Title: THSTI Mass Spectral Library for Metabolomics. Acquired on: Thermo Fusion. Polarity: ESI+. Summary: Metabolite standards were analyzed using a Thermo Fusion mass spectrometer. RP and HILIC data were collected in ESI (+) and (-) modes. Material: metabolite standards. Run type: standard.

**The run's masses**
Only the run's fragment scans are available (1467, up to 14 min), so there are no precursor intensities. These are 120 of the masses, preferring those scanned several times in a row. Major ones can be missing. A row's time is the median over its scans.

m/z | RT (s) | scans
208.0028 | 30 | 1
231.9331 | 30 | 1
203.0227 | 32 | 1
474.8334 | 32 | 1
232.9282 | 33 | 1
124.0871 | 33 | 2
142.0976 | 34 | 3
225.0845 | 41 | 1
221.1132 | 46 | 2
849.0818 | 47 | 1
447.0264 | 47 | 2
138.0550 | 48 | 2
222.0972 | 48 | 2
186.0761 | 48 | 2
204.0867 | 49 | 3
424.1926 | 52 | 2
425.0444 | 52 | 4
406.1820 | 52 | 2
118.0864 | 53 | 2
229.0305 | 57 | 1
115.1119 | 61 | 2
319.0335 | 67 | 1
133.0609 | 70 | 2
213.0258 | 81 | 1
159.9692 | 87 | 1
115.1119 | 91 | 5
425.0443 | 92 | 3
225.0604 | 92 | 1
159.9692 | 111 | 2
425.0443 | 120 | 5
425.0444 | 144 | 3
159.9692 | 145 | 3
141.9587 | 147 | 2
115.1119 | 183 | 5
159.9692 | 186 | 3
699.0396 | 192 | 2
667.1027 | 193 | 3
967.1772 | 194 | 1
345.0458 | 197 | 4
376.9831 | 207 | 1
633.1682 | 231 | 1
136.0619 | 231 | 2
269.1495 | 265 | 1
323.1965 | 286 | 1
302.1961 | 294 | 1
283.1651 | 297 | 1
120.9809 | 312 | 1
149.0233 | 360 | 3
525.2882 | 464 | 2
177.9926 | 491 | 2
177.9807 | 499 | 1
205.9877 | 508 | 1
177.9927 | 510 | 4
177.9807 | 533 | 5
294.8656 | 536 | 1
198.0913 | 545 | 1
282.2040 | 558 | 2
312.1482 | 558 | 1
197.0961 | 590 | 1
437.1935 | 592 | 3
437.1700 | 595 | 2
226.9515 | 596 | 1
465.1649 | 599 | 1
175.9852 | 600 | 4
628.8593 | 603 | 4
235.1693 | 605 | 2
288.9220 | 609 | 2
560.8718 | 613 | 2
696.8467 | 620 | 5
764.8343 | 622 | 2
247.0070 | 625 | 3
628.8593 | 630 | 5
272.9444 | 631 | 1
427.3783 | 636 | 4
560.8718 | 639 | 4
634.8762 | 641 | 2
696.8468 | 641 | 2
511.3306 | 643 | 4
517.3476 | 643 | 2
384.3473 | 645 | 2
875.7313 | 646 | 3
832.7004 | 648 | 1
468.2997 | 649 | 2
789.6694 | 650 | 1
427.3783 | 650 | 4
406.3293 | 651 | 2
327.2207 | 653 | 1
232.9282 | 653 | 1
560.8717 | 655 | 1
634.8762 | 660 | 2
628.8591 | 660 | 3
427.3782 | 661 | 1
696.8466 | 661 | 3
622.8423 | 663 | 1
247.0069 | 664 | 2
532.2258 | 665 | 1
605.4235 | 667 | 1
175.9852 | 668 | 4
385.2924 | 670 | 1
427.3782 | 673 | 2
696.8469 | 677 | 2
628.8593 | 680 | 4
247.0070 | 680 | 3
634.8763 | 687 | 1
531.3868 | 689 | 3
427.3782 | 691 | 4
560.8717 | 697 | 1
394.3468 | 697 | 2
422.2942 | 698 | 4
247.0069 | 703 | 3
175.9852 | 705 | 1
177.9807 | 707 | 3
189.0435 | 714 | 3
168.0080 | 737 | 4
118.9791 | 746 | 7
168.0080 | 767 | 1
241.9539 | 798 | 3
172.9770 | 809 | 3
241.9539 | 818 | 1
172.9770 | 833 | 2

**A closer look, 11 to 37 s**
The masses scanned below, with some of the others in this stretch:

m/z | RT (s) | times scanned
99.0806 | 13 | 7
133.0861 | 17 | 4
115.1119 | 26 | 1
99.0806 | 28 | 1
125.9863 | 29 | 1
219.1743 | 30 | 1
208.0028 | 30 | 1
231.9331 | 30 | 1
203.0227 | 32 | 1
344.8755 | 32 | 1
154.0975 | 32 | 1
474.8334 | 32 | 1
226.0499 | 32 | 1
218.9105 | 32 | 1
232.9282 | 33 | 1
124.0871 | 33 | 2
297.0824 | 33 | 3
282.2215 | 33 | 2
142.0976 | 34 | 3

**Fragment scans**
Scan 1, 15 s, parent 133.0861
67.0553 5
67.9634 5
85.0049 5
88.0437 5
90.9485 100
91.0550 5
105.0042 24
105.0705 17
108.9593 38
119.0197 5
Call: Ion C6H13O3+, likely [M+H]+ of C6H12O3; structure open. Much of the strong signal is not assigned to this ion.

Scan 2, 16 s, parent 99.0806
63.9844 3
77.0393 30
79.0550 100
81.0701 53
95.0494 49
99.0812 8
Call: Ion C6H11O+, likely [M+H]+ of C6H10O; structure open.

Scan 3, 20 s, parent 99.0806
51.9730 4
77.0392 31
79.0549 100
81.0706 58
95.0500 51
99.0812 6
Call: Ion C6H11O+, likely [M+H]+ of C6H10O; structure open.

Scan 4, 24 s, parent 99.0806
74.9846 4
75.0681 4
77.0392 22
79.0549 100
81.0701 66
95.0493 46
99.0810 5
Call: Ion C6H11O+, likely [M+H]+ of C6H10O; structure open.

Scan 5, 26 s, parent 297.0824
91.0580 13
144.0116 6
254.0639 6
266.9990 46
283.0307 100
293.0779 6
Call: Reads as iron adduct ion (FeC10H25O4S+). (p = 0.68)

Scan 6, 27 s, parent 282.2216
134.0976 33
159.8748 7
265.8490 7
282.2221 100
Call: Ion C20H28N+, likely [M+H]+ of C20H27N; structure open. (p = 0.89).
Peak formulas, by exact mass:
134.0976 = C9H12N+
282.2221 = precursor

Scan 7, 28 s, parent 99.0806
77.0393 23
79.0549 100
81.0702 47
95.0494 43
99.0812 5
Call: Ion C6H11O+, likely [M+H]+ of C6H10O; structure open.

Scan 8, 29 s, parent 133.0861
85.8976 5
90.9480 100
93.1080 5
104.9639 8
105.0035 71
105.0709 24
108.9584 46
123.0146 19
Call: Ion C6H13O3+, likely [M+H]+ of C6H12O3; structure open. Much of the strong signal is not assigned to this ion.

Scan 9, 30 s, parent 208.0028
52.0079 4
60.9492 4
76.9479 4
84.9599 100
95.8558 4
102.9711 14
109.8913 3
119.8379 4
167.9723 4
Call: Likely inorganic or metal-containing ion. (p = 0.65)

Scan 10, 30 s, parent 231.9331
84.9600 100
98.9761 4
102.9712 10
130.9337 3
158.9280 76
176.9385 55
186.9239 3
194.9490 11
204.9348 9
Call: Likely inorganic or metal-containing ion. (p = 0.80)

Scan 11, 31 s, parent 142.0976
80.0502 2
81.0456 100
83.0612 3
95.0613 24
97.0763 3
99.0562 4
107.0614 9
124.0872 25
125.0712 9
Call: [M+H]+ of Histidinol (C6H11N3O); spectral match. NC(CO)Cc1cnc[nH]1. (Organic nitrogen compounds / Organonitrogen compounds).
Peak formulas, by exact mass:
80.0502 = C5H6N+ (CH6N2O lost)
81.0456 = C4H5N2+ (piece *Cc1cnc[nH]1)
83.0612 = C4H7N2+ (piece *Cc1cnc[nH]1)
95.0613 = C5H7N2+ (CH5NO lost)
97.0763 = C5H9N2+ (CH3NO lost)
99.0562 = C4H7N2O+ (C2H5N lost)
107.0614 = C6H7N2+ (H2O + NH3 lost)
124.0872 = C6H10N3+ (H2O lost)
125.0712 = C6H9N2O+ (NH3 lost)

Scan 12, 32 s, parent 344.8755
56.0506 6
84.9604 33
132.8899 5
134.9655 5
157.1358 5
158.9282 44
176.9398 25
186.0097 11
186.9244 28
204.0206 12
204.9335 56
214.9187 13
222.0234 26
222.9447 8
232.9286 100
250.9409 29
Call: Likely inorganic or metal-containing ion. (p = 0.80)

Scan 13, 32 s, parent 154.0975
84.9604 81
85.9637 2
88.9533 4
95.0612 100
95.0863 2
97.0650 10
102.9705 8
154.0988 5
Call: Ion C7H12N3O+, likely [M+H]+ of C7H11N3O; structure open. (p = 0.87).
Chance of each structure for C7H11N3O [M+H]+:
8% N-Acetylhistamine, CC(=O)NCCc1c[nH]cn1
5% 1-[4-(2-aminoethyl)imidazol-1-yl]ethanone, CC(=O)n1cnc(CCN)c1
4% NCCN(C=O)c1cc[nH]c1 (in silico)
83% not listed
Peak formulas, by exact mass:
95.0612 = C5H7N2+ (C2H5NO lost)
154.0988 = precursor

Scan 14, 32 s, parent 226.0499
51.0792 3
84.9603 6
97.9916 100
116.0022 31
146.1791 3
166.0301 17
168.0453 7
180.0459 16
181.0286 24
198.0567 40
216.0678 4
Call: Precursor loses CO to 198.0567, CH3NO to 181.0286, CH2O2 to 180.0459, C2H4O2 to 166.0301. Formula: undetermined. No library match.

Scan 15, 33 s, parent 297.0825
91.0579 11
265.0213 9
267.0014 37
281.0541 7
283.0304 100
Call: Likely siloxane background ion. This scan alone may not settle the call. (p = 0.93)

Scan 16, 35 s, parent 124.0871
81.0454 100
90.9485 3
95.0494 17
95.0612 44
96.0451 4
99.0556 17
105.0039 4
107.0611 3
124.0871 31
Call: Appears at about the same time as scan 11, and together they fit one molecule, C6H11N3O, as [M+H]+ there and [M+H-H2O]+ here. That would make the ion C6H10N3+.
Chance of each structure for C6H9N3 [M+H]+:
7% 5,6,7,8-tetrahydroimidazo[1,2-a]pyrazine, c1cn2c(n1)CNCC2
4% 5,6,7,8-tetrahydroimidazo[1,5-a]pyrazine, c1ncn2c1CNCC2
89% not listed
Peak formulas, by exact mass:
81.0454 = C4H5N2+ (C2H5N lost)
95.0612 = C5H7N2+ (CH3N lost)
124.0871 = precursor

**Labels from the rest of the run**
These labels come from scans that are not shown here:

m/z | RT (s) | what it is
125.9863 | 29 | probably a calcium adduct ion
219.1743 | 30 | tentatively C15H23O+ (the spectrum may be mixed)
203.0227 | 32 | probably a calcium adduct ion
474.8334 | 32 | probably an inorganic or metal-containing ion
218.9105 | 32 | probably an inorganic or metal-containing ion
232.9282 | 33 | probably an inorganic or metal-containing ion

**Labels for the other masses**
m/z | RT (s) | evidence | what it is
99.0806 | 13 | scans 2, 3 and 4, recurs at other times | probably C6H10O [M+H]+ (perhaps background, or a peak's tail)
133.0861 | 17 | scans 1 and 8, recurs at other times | probably C6H12O3 [M+H]+ (the spectrum may be mixed) (perhaps background, or a peak's tail)
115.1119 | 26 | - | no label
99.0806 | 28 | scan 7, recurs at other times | probably C6H10O [M+H]+ (perhaps background, or a peak's tail)
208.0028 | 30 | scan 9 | probably an inorganic or metal-containing ion
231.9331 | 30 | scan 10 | probably an inorganic or metal-containing ion
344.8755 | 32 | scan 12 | probably an inorganic or metal-containing ion
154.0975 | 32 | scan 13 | probably C7H11N3O [M+H]+
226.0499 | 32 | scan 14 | no label
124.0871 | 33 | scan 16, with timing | probably [M+H-H2O]+ of the molecule that gives 142.0976 (putatively Histidinol)
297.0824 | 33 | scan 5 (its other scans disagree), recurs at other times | probably an iron adduct ion (perhaps background, or a peak's tail)
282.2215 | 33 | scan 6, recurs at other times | probably C20H27N [M+H]+ (perhaps background, or a peak's tail)
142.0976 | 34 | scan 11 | putatively Histidinol, C6H11N3O [M+H]+

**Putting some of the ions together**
- At 34 s, 2 masses probably come from one molecule, putatively Histidinol (C6H11N3O): 142.0976 [M+H]+ and 124.0871 [M+H-H2O]+.